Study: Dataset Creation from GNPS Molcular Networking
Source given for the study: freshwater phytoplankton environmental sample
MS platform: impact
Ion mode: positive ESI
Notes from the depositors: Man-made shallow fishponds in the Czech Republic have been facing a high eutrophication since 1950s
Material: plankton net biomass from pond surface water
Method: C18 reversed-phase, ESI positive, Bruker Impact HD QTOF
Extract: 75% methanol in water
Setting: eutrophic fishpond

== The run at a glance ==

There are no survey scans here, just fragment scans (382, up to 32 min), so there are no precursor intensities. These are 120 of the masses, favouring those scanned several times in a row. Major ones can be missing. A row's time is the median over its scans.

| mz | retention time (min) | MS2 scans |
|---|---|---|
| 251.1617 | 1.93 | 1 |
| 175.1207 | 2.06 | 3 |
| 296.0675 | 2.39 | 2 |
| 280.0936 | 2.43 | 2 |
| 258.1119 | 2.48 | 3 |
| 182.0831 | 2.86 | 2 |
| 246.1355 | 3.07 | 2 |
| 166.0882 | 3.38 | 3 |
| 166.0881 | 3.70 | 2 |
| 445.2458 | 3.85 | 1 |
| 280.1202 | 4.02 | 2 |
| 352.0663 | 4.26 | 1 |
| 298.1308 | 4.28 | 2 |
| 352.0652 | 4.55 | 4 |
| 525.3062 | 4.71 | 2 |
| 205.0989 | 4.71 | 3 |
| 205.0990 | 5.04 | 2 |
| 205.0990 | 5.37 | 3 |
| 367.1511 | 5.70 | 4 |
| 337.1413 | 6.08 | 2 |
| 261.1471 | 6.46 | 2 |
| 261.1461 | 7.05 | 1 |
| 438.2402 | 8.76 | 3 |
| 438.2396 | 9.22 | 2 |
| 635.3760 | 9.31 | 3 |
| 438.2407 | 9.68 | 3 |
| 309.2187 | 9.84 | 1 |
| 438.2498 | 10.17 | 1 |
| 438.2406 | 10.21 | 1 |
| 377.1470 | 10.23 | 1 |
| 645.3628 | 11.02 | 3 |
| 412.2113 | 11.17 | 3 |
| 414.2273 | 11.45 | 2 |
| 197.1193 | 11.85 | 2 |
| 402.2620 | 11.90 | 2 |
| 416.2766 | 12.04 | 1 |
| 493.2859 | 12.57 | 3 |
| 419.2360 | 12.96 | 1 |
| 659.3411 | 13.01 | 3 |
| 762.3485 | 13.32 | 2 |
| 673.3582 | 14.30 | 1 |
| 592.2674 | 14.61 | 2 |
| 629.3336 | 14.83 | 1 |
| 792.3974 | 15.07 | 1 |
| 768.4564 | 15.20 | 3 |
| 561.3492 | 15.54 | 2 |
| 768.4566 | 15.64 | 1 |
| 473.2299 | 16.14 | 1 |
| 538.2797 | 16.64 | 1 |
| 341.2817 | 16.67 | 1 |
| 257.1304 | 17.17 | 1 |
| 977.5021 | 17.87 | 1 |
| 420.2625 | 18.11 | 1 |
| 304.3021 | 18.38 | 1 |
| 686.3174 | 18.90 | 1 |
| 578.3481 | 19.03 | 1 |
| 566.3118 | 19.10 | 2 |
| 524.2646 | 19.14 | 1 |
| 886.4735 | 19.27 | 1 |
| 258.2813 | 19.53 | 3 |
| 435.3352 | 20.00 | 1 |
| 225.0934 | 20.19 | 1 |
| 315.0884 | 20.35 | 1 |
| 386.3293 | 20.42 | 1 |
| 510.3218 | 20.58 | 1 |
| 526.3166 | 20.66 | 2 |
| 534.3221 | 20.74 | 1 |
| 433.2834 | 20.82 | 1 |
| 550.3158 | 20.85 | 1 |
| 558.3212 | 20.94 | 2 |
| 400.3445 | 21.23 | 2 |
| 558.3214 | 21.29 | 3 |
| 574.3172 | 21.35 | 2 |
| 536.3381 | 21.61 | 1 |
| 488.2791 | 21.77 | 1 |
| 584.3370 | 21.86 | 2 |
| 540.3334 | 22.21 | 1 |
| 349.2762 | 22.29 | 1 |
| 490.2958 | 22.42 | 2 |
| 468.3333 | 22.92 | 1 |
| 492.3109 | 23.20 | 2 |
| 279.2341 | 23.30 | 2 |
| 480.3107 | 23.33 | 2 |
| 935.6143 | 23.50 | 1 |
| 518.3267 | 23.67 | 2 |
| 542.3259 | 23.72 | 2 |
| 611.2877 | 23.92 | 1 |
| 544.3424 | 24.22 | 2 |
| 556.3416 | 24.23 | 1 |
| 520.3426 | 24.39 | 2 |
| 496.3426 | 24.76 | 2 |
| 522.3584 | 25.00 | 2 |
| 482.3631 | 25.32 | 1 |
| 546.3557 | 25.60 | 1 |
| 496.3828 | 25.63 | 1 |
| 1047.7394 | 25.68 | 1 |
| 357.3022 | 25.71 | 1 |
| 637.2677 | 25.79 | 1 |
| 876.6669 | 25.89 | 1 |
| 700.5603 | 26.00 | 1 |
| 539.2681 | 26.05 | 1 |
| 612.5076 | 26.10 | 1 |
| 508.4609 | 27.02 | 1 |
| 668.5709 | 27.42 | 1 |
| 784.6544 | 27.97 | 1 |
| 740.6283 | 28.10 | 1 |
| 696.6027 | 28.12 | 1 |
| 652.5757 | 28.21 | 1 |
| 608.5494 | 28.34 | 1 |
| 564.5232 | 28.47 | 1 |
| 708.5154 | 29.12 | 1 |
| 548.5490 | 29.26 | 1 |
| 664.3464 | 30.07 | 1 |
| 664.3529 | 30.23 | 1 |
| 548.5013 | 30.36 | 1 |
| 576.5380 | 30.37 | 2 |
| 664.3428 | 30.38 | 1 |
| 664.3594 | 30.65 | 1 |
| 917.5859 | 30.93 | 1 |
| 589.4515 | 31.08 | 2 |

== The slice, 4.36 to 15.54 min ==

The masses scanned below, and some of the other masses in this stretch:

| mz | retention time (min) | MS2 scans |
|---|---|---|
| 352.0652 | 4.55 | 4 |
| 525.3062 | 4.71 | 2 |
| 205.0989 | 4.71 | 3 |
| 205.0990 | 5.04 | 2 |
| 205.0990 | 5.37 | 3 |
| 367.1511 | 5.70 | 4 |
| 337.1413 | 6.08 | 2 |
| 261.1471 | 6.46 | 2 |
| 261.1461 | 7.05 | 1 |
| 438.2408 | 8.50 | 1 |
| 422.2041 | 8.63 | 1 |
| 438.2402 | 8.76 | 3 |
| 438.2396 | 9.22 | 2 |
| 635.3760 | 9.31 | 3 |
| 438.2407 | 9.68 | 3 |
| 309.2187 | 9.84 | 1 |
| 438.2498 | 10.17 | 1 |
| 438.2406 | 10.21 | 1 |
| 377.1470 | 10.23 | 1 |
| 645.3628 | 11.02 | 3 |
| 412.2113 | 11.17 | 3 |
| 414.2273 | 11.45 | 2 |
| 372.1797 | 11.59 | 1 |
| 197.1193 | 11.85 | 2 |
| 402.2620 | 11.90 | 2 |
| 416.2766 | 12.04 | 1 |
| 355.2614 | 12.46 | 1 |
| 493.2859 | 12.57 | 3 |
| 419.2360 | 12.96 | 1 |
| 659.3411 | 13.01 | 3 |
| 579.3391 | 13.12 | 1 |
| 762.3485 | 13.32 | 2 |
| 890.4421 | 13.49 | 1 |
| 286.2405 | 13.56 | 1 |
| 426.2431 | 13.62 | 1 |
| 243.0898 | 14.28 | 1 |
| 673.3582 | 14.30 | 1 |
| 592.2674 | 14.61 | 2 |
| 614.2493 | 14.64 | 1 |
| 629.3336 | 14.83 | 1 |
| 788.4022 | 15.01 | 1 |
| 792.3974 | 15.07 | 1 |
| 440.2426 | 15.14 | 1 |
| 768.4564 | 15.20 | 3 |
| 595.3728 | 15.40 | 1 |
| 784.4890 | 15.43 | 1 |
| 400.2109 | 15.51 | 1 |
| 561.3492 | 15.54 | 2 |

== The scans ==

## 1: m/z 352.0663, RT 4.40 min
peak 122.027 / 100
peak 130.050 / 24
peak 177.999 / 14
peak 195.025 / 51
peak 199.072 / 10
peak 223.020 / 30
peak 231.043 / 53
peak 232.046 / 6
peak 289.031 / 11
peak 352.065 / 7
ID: Composition C11H18N3O6S2+; not identified further. (p = 0.99). Likely class: Carboxylic acids and derivatives.
Annotated peaks: 352.065: precursor | 289.031: C10H13N2O4S2+ (loss of CH5NO2) | 231.043: C8H11N2O4S+ | 223.020: C6H11N2O3S2+ | 199.072: C8H11N2O4+ | 195.025: C5H11N2O2S2+ | 177.999: C5H8NO2S2+ | 130.050: C5H8NO3+ | 122.027: C3H8NO2S+
Chance of each structure: NC(CCC(=O)NC(CSSCC(N)C(=O)O)C(=O)O)C(=O)O as [M+H-H2O]+: 18% | NC(CCC(=O)NC1CSSCC(C(=O)O)NC1=O)C(=O)O as [M+H]+: 8% | something else: 74%

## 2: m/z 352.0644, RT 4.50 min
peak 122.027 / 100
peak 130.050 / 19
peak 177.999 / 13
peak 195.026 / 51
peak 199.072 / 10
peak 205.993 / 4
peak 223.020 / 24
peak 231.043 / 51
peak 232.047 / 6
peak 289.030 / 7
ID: Composition C11H18N3O6S2+; not identified further. (p = 0.99).
Annotated peaks: 289.030: C10H13N2O4S2+ (loss of CH5NO2) | 231.043: C8H11N2O4S+ | 223.020: C6H11N2O3S2+ | 205.993: C6H8NO3S2+ | 199.072: C8H11N2O4+ | 195.026: C5H11N2O2S2+ | 177.999: C5H8NO2S2+ | 130.050: C5H8NO3+ | 122.027: C3H8NO2S+
Chance of each structure: NC(CCC(=O)NC(CSSCC(N)C(=O)O)C(=O)O)C(=O)O as [M+H-H2O]+: 18% | NC(CCC(=O)NC1CSSCC(C(=O)O)NC1=O)C(=O)O as [M+H]+: 8% | something else: 74%

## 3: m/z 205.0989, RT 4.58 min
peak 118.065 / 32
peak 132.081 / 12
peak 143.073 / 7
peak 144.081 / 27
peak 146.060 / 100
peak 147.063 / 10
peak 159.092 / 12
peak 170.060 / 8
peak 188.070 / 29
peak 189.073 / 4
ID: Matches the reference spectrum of Tryptophan. Formula C11H12N2O2, ion [M+H]+, structure NC(Cc1c[nH]c2ccccc12)C(=O)O. A positional isomer or stereoisomer could give the same spectrum. Belongs to Organoheterocyclic compounds > Indoles and derivatives.
Annotated peaks: 188.070: C11H10NO2+ (loss of NH3) | 170.060: C11H8NO+ (loss of H2O + NH3) | 159.092: C10H11N2+ tryptophan immonium | 146.060: C9H8NO+ (loss of C2H5NO) | 144.081: C10H10N+ (loss of CH3NO2) | 132.081: C9H10N+ from *Cc1c[nH]c2ccccc12 | 118.065: C8H8N+ from *c1c[nH]c2ccccc12

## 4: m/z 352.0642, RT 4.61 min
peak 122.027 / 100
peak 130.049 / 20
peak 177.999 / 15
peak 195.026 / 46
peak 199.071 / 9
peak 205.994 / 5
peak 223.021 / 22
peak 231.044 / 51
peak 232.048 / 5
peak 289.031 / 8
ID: Composition C11H18N3O6S2+; not identified further. (p = 0.99). Likely class: Carboxylic acids and derivatives.
Annotated peaks: 289.031: C10H13N2O4S2+ (loss of CH5NO2) | 231.044: C8H11N2O4S+ | 223.021: C6H11N2O3S2+ | 205.994: C6H8NO3S2+ | 199.071: C8H11N2O4+ | 195.026: C5H11N2O2S2+ | 177.999: C5H8NO2S2+ | 130.049: C5H8NO3+ | 122.027: C3H8NO2S+
Chance of each structure: NC(CCC(=O)NC(CSSCC(N)C(=O)O)C(=O)O)C(=O)O as [M+H-H2O]+: 18% | NC(CCC(=O)NC1CSSCC(C(=O)O)NC1=O)C(=O)O as [M+H]+: 8% | something else: 74%

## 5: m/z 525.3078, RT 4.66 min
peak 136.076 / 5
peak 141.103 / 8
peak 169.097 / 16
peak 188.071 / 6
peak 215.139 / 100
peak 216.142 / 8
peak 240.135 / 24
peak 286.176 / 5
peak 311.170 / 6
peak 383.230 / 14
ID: Small ions: 169.097 C8H13N2O2+, 141.103 C7H13N2O+.

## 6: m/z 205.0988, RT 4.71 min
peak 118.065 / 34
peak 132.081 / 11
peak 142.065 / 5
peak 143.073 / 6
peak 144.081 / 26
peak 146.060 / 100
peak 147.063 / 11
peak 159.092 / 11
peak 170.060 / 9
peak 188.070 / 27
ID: Tryptophan, C11H12N2O2, [M+H]+, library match (level 2). SMILES NC(Cc1c[nH]c2ccccc12)C(=O)O. Compound class: Organoheterocyclic compounds > Indoles and derivatives.
Annotated peaks: 188.070: C11H10NO2+ (loss of NH3) | 170.060: C11H8NO+ (loss of H2O + NH3) | 159.092: C10H11N2+ tryptophan immonium | 146.060: C9H8NO+ (loss of C2H5NO) | 144.081: C10H10N+ (loss of CH3NO2) | 142.065: C10H8N+ (loss of CH5NO2) | 132.081: C9H10N+ from *Cc1c[nH]c2ccccc12 | 118.065: C8H8N+ from *c1c[nH]c2ccccc12

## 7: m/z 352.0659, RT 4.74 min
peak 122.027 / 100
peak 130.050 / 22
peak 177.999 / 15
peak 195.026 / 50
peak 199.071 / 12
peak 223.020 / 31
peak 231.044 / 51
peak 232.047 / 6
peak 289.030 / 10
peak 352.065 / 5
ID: Composition C11H18N3O6S2+; not identified further. (p = 0.99).
Annotated peaks: 352.065: precursor | 289.030: C10H13N2O4S2+ (loss of CH5NO2) | 231.044: C8H11N2O4S+ | 223.020: C6H11N2O3S2+ | 199.071: C8H11N2O4+ | 195.026: C5H11N2O2S2+ | 177.999: C5H8NO2S2+ | 130.050: C5H8NO3+ | 122.027: C3H8NO2S+
Chance of each structure: NC(CCC(=O)NC(CSSCC(N)C(=O)O)C(=O)O)C(=O)O as [M+H-H2O]+: 18% | NC(CCC(=O)NC1CSSCC(C(=O)O)NC1=O)C(=O)O as [M+H]+: 8% | something else: 74%

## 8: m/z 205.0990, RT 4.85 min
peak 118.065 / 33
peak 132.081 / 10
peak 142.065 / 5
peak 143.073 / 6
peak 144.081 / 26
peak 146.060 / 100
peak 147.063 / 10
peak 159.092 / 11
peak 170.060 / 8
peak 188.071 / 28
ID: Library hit: Tryptophan; C11H12N2O2; [M+H]+; NC(Cc1c[nH]c2ccccc12)C(=O)O. Compound class: Indoles and derivatives.
Annotated peaks: 188.071: C11H10NO2+ (loss of NH3) | 170.060: C11H8NO+ (loss of H2O + NH3) | 159.092: C10H11N2+ tryptophan immonium | 146.060: C9H8NO+ (loss of C2H5NO) | 144.081: C10H10N+ (loss of CH3NO2) | 142.065: C10H8N+ (loss of CH5NO2) | 132.081: C9H10N+ from *Cc1c[nH]c2ccccc12 | 118.065: C8H8N+ from *c1c[nH]c2ccccc12

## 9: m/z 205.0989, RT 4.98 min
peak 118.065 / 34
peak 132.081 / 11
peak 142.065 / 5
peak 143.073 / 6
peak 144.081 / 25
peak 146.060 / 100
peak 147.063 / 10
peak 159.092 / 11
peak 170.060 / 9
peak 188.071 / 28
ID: Tryptophan, C11H12N2O2, [M+H]+, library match (level 2). SMILES c1[nH]c2ccccc2c1CC(N)C(=O)O.
Annotated peaks: 188.071: C11H10NO2+ (loss of NH3) | 170.060: C11H8NO+ (loss of H2O + NH3) | 159.092: C10H11N2+ tryptophan immonium | 146.060: C9H8NO+ (loss of C2H5NO) | 144.081: C10H10N+ (loss of CH3NO2) | 142.065: C10H8N+ (loss of CH5NO2) | 132.081: C9H10N+ from *Cc1c[nH]c2ccccc12 | 118.065: C8H8N+ from *c1c[nH]c2ccccc12

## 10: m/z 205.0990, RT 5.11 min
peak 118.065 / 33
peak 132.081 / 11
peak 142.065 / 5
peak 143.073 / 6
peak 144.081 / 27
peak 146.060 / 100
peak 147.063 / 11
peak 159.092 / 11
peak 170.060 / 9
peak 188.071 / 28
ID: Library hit: Tryptophan; C11H12N2O2; [M+H]+; c12ccccc1[nH]cc2CC(N)C(=O)O. Stereochemistry is not determined. Belongs to Organoheterocyclic compounds / Indoles and derivatives.
Annotated peaks: 188.071: C11H10NO2+ (loss of NH3) | 170.060: C11H8NO+ (loss of H2O + NH3) | 159.092: C10H11N2+ tryptophan immonium | 146.060: C9H8NO+ (loss of C2H5NO) | 144.081: C10H10N+ (loss of CH3NO2) | 142.065: C10H8N+ (loss of CH5NO2) | 132.081: C9H10N+ from *Cc1c[nH]c2ccccc12 | 118.065: C8H8N+ from *c1c[nH]c2ccccc12

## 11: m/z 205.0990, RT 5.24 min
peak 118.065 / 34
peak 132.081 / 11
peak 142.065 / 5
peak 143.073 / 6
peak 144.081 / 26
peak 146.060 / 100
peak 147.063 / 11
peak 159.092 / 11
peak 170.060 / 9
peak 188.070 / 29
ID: Neutral formula C11H12N2O2 ([M+H]+); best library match Tryptophan, SMILES NC(Cc1c[nH]c2ccccc12)C(=O)O. Class: Organoheterocyclic compounds / Indoles and derivatives.
Annotated peaks: 188.070: C11H10NO2+ (loss of NH3) | 170.060: C11H8NO+ (loss of H2O + NH3) | 159.092: C10H11N2+ tryptophan immonium | 146.060: C9H8NO+ (loss of C2H5NO) | 144.081: C10H10N+ (loss of CH3NO2) | 142.065: C10H8N+ (loss of CH5NO2) | 132.081: C9H10N+ from *Cc1c[nH]c2ccccc12 | 118.065: C8H8N+ from *c1c[nH]c2ccccc12

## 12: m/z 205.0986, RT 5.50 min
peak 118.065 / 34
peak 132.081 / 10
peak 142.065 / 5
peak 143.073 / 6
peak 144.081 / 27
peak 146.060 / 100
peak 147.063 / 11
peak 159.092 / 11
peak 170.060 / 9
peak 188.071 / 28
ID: [M+H]+ of Tryptophan (C11H12N2O2); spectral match. NC(Cc1c[nH]c2ccccc12)C(=O)O.
Annotated peaks: 188.071: C11H10NO2+ (loss of NH3) | 170.060: C11H8NO+ (loss of H2O + NH3) | 159.092: C10H11N2+ tryptophan immonium | 146.060: C9H8NO+ (loss of C2H5NO) | 144.081: C10H10N+ (loss of CH3NO2) | 142.065: C10H8N+ (loss of CH5NO2) | 132.081: C9H10N+ from *Cc1c[nH]c2ccccc12 | 118.065: C8H8N+ from *c1c[nH]c2ccccc12

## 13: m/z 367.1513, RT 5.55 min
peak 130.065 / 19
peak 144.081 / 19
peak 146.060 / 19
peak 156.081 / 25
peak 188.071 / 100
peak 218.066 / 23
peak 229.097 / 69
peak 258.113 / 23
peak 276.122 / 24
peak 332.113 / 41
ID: Level 3: C17H22N2O7 | [M+H]+ | 1-beta-D-Glucopyranosyl-L-tryptophan or isomer | NC(Cc1cn(C2OC(CO)C(O)C(O)C2O)c2ccccc12)C(=O)O.
Annotated peaks: 332.113: C17H18NO6+ (loss of H2O + NH3) | 276.122: C15H18NO4+ (loss of C2H5NO3) | 258.113: C15H16NO3+ | 229.097: C13H13N2O2+ | 218.066: C8H12NO6+ | 188.071: C11H10NO2+ | 156.081: C11H10N+ | 146.060: C9H8NO+ | 144.081: C10H10N+ | 130.065: C9H8N+

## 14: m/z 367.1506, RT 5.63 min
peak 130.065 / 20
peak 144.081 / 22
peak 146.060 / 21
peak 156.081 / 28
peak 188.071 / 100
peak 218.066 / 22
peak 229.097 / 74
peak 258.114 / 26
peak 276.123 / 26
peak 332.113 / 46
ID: Formula C17H22N2O7, ion [M+H]+. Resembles 1-beta-D-Glucopyranosyl-L-tryptophan (NC(Cc1cn(C2OC(CO)C(O)C(O)C2O)c2ccccc12)C(=O)O) but not peak for peak; possibly an isomer.
Annotated peaks: 332.113: C17H18NO6+ (loss of H2O + NH3) | 276.123: C15H18NO4+ (loss of C2H5NO3) | 258.114: C15H16NO3+ | 229.097: C13H13N2O2+ | 218.066: C8H12NO6+ | 188.071: C11H10NO2+ | 156.081: C11H10N+ | 146.060: C9H8NO+ | 144.081: C10H10N+ | 130.065: C9H8N+

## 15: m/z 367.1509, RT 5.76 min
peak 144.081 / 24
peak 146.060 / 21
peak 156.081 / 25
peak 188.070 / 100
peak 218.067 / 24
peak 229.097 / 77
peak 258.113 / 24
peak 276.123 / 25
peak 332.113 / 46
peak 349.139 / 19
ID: Level 3: C17H22N2O7 | [M+H]+ | 1-beta-D-Glucopyranosyl-L-tryptophan or isomer | C(=O)(O)C(N)Cc1cn(C2OC(CO)C(O)C(O)C2O)c2ccccc12. Class: Nucleosides, nucleotides, and analogues / Nucleoside and nucleotide analogues.
Annotated peaks: 332.113: C17H18NO6+ (loss of H2O + NH3) | 276.123: C15H18NO4+ (loss of C2H5NO3) | 258.113: C15H16NO3+ | 229.097: C13H13N2O2+ | 218.067: C8H12NO6+ | 188.070: C11H10NO2+ | 156.081: C11H10N+ | 146.060: C9H8NO+ | 144.081: C10H10N+

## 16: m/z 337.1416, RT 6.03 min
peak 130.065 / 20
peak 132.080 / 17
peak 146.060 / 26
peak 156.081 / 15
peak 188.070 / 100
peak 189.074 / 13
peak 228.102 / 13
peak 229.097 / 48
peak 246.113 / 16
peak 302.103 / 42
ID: Likely formula C16H20N2O6 ([M+H]+, ion C16H21N2O6+). (p = 0.97).
Annotated peaks: 302.103: C16H16NO5+ (loss of H2O + NH3) | 246.113: C14H16NO3+ (loss of C2H5NO3) | 229.097: C13H13N2O2+ | 228.102: C14H14NO2+ | 188.070: C11H10NO2+ | 156.081: C11H10N+ | 146.060: C9H8NO+ | 132.080: C9H10N+ | 130.065: C9H8N+
Chance of each structure for C16H20N2O6 [M+H]+: NC(Cc1cn(C2OCC(O)C(O)C2O)c2ccccc12)C(=O)O: 8% | NC(Cc1c(C2OCC(O)C(O)C2O)[nH]c2ccccc12)C(=O)O: 8% | NC(Cc1cn(C2OC(CO)C(O)C2O)c2ccccc12)C(=O)O (in silico): 5% | O=C(O)C1Cc2c([nH]c3ccccc23)C(C(O)C(O)C(O)CO)N1: 5% | something else: 74%

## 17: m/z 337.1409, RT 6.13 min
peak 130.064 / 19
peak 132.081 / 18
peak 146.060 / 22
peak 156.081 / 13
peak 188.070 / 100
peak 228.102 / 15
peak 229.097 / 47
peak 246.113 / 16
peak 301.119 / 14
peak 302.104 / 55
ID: Likely formula C16H20N2O6 ([M+H]+, ion C16H21N2O6+). (p = 0.97).
Annotated peaks: 302.104: C16H16NO5+ (loss of H2O + NH3) | 301.119: C16H17N2O4+ (loss of 2 H2O) | 246.113: C14H16NO3+ (loss of C2H5NO3) | 229.097: C13H13N2O2+ | 228.102: C14H14NO2+ | 188.070: C11H10NO2+ | 156.081: C11H10N+ | 146.060: C9H8NO+ | 132.081: C9H10N+
Chance of each structure for C16H20N2O6 [M+H]+: NC(Cc1cn(C2OCC(O)C(O)C2O)c2ccccc12)C(=O)O: 8% | NC(Cc1c(C2OCC(O)C(O)C2O)[nH]c2ccccc12)C(=O)O: 8% | NC(Cc1cn(C2OC(CO)C(O)C2O)c2ccccc12)C(=O)O (in silico): 5% | O=C(O)C1Cc2c([nH]c3ccccc23)C(C(O)C(O)C(O)CO)N1: 5% | something else: 74%

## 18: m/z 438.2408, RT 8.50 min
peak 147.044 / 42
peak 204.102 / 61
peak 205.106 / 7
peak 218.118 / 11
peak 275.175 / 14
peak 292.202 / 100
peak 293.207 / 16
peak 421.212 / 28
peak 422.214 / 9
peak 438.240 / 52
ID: Composition C25H32N3O4+; not identified further. (p = 1.00).
Annotated peaks: 438.240: precursor | 421.212: C25H29N2O4+ (loss of NH3) | 292.202: C16H26N3O2+ | 275.175: C16H23N2O2+ | 218.118: C13H16NO2+ | 204.102: C12H14NO2+ | 147.044: C9H7O2+

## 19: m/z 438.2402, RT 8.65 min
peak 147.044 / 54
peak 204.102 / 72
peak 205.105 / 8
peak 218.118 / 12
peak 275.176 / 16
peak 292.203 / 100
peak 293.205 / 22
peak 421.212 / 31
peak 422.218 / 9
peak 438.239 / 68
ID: Composition C25H32N3O4+; not identified further. (p = 1.00).
Annotated peaks: 438.239: precursor | 421.212: C25H29N2O4+ (loss of NH3) | 292.203: C16H26N3O2+ | 275.176: C16H23N2O2+ | 218.118: C13H16NO2+ | 204.102: C12H14NO2+ | 147.044: C9H7O2+

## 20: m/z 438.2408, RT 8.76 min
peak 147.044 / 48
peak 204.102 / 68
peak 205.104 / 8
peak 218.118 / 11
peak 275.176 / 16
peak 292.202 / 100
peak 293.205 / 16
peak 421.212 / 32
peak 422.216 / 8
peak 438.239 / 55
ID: Composition C25H32N3O4+; not identified further. (p = 1.00).
Annotated peaks: 438.239: precursor | 421.212: C25H29N2O4+ (loss of NH3) | 292.202: C16H26N3O2+ | 275.176: C16H23N2O2+ | 218.118: C13H16NO2+ | 204.102: C12H14NO2+ | 147.044: C9H7O2+

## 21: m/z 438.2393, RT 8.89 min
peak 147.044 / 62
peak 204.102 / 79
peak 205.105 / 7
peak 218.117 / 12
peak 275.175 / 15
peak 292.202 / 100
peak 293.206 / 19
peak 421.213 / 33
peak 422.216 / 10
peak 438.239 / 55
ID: Composition C25H32N3O4+; not identified further. (p = 1.00).
Annotated peaks: 438.239: precursor | 421.213: C25H29N2O4+ (loss of NH3) | 292.202: C16H26N3O2+ | 275.175: C16H23N2O2+ | 218.117: C13H16NO2+ | 204.102: C12H14NO2+ | 147.044: C9H7O2+

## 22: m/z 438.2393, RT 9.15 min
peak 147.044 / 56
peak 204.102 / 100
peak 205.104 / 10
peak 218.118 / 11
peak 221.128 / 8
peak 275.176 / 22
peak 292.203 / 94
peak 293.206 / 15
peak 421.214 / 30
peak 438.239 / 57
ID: Composition C25H32N3O4+; not identified further. (p = 1.00).
Annotated peaks: 438.239: precursor | 421.214: C25H29N2O4+ (loss of NH3) | 292.203: C16H26N3O2+ | 275.176: C16H23N2O2+ | 221.128: C12H17N2O2+ | 218.118: C13H16NO2+ | 204.102: C12H14NO2+ | 147.044: C9H7O2+

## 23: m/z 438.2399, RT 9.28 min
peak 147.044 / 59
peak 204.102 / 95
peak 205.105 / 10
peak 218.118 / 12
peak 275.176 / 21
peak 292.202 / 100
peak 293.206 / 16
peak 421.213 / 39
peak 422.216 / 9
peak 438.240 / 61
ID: Composition C25H32N3O4+; not identified further. (p = 1.00).
Annotated peaks: 438.240: precursor | 421.213: C25H29N2O4+ (loss of NH3) | 292.202: C16H26N3O2+ | 275.176: C16H23N2O2+ | 218.118: C13H16NO2+ | 204.102: C12H14NO2+ | 147.044: C9H7O2+

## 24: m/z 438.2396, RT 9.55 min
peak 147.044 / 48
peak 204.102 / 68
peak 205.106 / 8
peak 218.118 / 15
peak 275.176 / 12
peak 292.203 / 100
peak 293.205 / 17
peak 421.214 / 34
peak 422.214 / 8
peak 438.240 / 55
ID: Composition C25H32N3O4+; not identified further. (p = 1.00).
Annotated peaks: 438.240: precursor | 421.214: C25H29N2O4+ (loss of NH3) | 292.203: C16H26N3O2+ | 275.176: C16H23N2O2+ | 218.118: C13H16NO2+ | 204.102: C12H14NO2+ | 147.044: C9H7O2+

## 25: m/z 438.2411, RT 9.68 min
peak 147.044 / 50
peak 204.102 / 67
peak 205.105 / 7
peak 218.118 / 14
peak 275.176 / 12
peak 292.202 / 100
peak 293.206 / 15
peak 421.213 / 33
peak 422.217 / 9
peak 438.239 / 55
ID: Composition C25H32N3O4+; not identified further. (p = 1.00).
Annotated peaks: 438.239: precursor | 421.213: C25H29N2O4+ (loss of NH3) | 292.202: C16H26N3O2+ | 275.176: C16H23N2O2+ | 218.118: C13H16NO2+ | 204.102: C12H14NO2+ | 147.044: C9H7O2+

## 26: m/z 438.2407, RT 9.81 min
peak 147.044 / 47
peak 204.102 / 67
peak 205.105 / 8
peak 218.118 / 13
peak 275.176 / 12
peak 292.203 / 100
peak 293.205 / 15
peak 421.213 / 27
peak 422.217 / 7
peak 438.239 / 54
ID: Composition C25H32N3O4+; not identified further. (p = 1.00).
Annotated peaks: 438.239: precursor | 421.213: C25H29N2O4+ (loss of NH3) | 292.203: C16H26N3O2+ | 275.176: C16H23N2O2+ | 218.118: C13H16NO2+ | 204.102: C12H14NO2+ | 147.044: C9H7O2+

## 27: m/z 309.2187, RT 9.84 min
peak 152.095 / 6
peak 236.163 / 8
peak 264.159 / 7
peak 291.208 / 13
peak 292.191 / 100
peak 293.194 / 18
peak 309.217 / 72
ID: Ion formula probably C17H29N2O3+. (p = 0.75).
Annotated peaks: 309.217: precursor | 292.191: C17H26NO3+ (loss of NH3) | 291.208: C17H27N2O2+ (loss of H2O) | 264.159: C15H22NO3+ (loss of C2H7N)

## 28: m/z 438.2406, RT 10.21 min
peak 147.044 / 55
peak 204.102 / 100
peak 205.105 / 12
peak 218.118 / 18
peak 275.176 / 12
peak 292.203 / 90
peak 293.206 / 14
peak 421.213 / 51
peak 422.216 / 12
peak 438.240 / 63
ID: Composition C25H32N3O4+; not identified further. (p = 1.00).
Annotated peaks: 438.240: precursor | 421.213: C25H29N2O4+ (loss of NH3) | 292.203: C16H26N3O2+ | 275.176: C16H23N2O2+ | 218.118: C13H16NO2+ | 204.102: C12H14NO2+ | 147.044: C9H7O2+

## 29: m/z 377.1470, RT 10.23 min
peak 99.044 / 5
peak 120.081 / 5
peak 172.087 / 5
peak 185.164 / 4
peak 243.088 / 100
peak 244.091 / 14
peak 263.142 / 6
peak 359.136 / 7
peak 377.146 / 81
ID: [M+H]+ of C17H20N4O6, probably Riboflavin, Cc1cc2nc3c(=O)[nH]c(=O)nc-3n(CC(O)C(O)C(O)CO)c2cc1C. (p = 0.88). Likely class: Pteridines and derivatives.
Annotated peaks: 377.146: precursor | 359.136: C17H19N4O5+ (loss of H2O) | 243.088: C12H11N4O2+ from *n1c2nc(=O)[nH]c(=O)c-2nc2cc(C)c(C)cc21 | 172.087: C10H10N3+ | 120.081: C8H10N+ | 99.044: C5H7O2+
Chance of each structure for C17H20N4O6 [M+H]+: Riboflavin, Cc1cc2nc3c(=O)[nH]c(=O)nc-3n(CC(O)C(O)C(O)CO)c2cc1C: 88% | something else: 12%

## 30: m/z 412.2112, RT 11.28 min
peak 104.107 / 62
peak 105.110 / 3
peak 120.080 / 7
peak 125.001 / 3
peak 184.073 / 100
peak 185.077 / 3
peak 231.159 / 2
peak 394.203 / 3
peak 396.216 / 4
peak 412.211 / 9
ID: Tentatively the lipid LPC 9:1;O (C17H34NO8P, [M+H]+). (p = 0.50).
Annotated peaks: 412.211: precursor | 184.073: C5H15NO4P+ | 120.080: C8H10N+ | 104.107: C5H14NO+

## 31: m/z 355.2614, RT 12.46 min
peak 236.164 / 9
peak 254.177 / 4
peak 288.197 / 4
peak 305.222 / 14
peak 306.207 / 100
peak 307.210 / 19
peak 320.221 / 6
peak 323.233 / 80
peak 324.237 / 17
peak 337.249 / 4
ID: Likely formula C19H34N2O4 ([M+H]+, ion C19H35N2O4+). (p = 0.77).
Annotated peaks: 337.249: C19H33N2O3+ (loss of H2O) | 323.233: C18H31N2O3+ (loss of CH4O) | 320.221: C19H30NO3+ (loss of H2O + NH3) | 306.207: C18H28NO3+ | 305.222: C18H29N2O2+ | 236.164: C14H22NO2+

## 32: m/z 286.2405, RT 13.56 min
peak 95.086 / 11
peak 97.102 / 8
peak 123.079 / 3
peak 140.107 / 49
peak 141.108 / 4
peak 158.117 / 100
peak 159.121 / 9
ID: Likely formula C16H31NO3 ([M+H]+, ion C16H32NO3+). (p = 0.76).
Annotated peaks: 158.117: C8H16NO2+ | 140.107: C8H14NO+ | 97.102: C7H13+ | 95.086: C7H11+

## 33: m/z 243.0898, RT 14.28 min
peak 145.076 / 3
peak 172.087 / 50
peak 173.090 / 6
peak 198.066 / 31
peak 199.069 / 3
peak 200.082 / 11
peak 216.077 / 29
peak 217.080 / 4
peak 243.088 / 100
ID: Level 2: lumichrome | C12H10N4O2 | [M+H]+ | Cc1cc2nc3[nH]c(=O)[nH]c(=O)c3nc2cc1C Isomers are not excluded. Class: Organoheterocyclic compounds > Pteridines and derivatives.
Annotated peaks: 243.088: precursor | 216.077: C11H10N3O2+ (loss of HCN) | 200.082: C11H10N3O+ (loss of HNCO) | 198.066: C11H8N3O+ (loss of CH3NO) | 172.087: C10H10N3+ (loss of C2HNO2) | 145.076: C9H9N2+ (loss of C3H2N2O2)

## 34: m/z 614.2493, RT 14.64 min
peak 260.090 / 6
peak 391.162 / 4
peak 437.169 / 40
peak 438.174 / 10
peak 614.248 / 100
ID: [M+Na]+ of C32H37N3O8; a weak lead is CC(=O)NC(CCc1ccc(O)cc1)C(=O)NC(CCc1ccc(O)cc1)C(=O)NC(CCc1ccc(O)cc1)C(=O)O or something close to it. (p = 0.67). Likely class: Polypeptides. Another ion of the same compound would help confirm this.
Annotated peaks: 614.248: precursor | 437.169: C22H26N2NaO6+ | 391.162: C21H24N2NaO4+ | 260.090: C12H15NNaO4+

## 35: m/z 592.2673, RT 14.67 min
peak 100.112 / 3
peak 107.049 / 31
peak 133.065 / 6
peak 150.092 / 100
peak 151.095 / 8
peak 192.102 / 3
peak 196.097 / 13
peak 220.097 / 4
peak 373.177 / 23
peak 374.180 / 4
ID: Elutes with scan 34, and together they fit one molecule, C32H37N3O8, as [M+Na]+ there and [M+H]+ here. Likely CC(=O)NC(CCc1ccc(O)cc1)C(=O)NC(CCc1ccc(O)cc1)C(=O)NC(CCc1ccc(O)cc1)C(=O)O or a close isomer (C32H37N3O8, [M+H]+). (p = 0.72). Likely class: Polypeptides.
Annotated peaks: 373.177: C20H25N2O5+ | 196.097: C10H14NO3+ | 150.092: C9H12NO+ | 133.065: C9H9O+ | 107.049: C7H7O+

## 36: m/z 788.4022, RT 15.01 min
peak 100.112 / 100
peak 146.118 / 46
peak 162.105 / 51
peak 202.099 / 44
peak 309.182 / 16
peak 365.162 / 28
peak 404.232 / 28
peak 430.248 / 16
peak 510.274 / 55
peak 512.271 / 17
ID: Likely formula C40H58ClN5O9 ([M+H]+, ion C40H59ClN5O9+). (p = 0.92). Likely class: Peptidomimetics.
Annotated peaks: 512.271: C23H38N5O8+ | 202.099: C10H17ClNO+ | 162.105: C8H17ClN+ | 146.118: C7H16NO2+ | 100.112: C6H14N+
Chance of each structure for C40H58ClN5O9 [M+H]+: Microginin KR787, CC(C)CC(C(=O)N1CCCC1C(=O)NC(Cc1ccc(O)cc1)C(=O)O)N(C)C(=O)C(Cc1ccc(O)cc1)NC(=O)C(O)C(N)CCCCCCCCl: 13% | Microginin GH787, CCC(C)C(C(=O)N1CCCC1C(=O)NC(Cc1ccc(O)cc1)C(=O)O)N(C)C(=O)C(Cc1ccc(O)cc1)NC(=O)C(O)C(N)CCCCCCCCl: 10% | something else: 77%

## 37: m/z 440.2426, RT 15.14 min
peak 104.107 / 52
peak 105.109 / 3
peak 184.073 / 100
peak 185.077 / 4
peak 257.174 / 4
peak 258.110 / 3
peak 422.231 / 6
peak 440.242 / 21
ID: Lipid PC 11:0 (C19H38NO8P, [M+H]+); chains and positions are not fixed. (p = 0.95).
Annotated peaks: 440.242: precursor | 422.231: C19H37NO7P+ (loss of H2O) | 184.073: C5H15NO4P+ | 104.107: C5H14NO+

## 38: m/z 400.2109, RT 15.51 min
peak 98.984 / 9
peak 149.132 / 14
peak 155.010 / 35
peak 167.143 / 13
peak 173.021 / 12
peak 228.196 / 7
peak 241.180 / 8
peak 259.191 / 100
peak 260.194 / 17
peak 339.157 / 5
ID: Composition C16H35NO8P+; not identified further. (p = 0.92). Likely class: Glycerophospholipids.
Annotated peaks: 339.157: C14H28O7P+ (loss of C2H7NO) | 259.191: C14H27O4+ | 241.180: C14H25O3+ | 228.196: C13H26NO2+ | 173.021: C3H10O6P+ | 167.143: C11H19O+ | 155.010: C3H8O5P+ | 149.132: C11H17+ | 98.984: H4O4P+

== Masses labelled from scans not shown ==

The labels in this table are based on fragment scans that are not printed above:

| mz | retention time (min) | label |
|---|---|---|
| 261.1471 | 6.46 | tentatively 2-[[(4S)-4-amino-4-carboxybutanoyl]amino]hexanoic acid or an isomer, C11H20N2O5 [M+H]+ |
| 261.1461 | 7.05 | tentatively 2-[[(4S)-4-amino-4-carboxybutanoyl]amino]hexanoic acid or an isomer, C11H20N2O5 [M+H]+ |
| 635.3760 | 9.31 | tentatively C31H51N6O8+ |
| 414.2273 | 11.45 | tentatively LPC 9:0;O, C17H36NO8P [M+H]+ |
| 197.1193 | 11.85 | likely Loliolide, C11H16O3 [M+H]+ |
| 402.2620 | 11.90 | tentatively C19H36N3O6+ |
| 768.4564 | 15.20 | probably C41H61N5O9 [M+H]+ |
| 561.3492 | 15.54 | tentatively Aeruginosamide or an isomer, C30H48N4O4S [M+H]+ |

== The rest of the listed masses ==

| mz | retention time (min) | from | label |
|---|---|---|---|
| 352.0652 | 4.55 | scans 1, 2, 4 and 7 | C11H18N3O6S2+ |
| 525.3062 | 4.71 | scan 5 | unknown |
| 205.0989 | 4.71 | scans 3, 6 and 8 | putatively Tryptophan, C11H12N2O2 [M+H]+ |
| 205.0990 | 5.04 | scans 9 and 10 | putatively Tryptophan, C11H12N2O2 [M+H]+ |
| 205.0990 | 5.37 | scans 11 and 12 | putatively Tryptophan, C11H12N2O2 [M+H]+ |
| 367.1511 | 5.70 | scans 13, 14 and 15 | tentatively 1-beta-D-Glucopyranosyl-L-tryptophan or an isomer, C17H22N2O7 [M+H]+ |
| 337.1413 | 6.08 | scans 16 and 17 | probably C16H20N2O6 [M+H]+ |
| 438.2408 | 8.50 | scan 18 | C25H32N3O4+ |
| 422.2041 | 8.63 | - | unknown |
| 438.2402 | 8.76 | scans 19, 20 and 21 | C25H32N3O4+ |
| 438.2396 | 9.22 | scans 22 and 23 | C25H32N3O4+ |
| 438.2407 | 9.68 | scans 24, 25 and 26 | C25H32N3O4+ |
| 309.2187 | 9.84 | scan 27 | tentatively C17H29N2O3+ |
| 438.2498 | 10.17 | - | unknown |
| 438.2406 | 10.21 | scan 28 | C25H32N3O4+ |
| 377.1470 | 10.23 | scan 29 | likely Riboflavin, C17H20N4O6 [M+H]+ |
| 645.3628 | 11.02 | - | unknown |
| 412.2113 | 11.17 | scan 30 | tentatively LPC 9:1;O, C17H34NO8P [M+H]+ |
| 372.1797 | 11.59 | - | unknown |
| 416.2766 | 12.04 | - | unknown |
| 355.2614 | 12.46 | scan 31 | probably C19H34N2O4 [M+H]+ |
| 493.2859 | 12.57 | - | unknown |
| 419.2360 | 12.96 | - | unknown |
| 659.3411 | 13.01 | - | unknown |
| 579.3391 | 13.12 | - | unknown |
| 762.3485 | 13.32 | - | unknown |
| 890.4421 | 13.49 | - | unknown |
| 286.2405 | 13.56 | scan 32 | probably C16H31NO3 [M+H]+ |
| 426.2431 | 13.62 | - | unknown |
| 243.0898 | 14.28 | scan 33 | putatively lumichrome, C12H10N4O2 [M+H]+ |
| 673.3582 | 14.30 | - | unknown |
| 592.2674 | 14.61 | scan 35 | likely CC(=O)NC(CCc1ccc(O)cc1)C(=O)NC(CCc1ccc(O)cc1)C(=O)NC(CCc1ccc(O)cc1)C(=O)O or an isomer, C32H37N3O8 [M+H]+ |
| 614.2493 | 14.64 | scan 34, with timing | probably [M+Na]+ of the molecule that gives 592.2674 (C32H37N3O8) |
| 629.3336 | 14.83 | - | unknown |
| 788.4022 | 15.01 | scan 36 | probably C40H58ClN5O9 [M+H]+ |
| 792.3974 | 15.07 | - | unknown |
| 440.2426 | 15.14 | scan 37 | PC 11:0, C19H38NO8P [M+H]+ |
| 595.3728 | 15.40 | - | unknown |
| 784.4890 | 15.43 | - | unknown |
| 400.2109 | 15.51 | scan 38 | C16H35NO8P+ |

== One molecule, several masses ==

- At 14.61 min, 2 masses probably come from one molecule, likely CC(=O)NC(CCc1ccc(O)cc1)C(=O)NC(CCc1ccc(O)cc1)C(=O)NC(CCc1ccc(O)cc1)C(=O)O or an isomer (C32H37N3O8): 592.2674 [M+H]+ and 614.2493 [M+Na]+.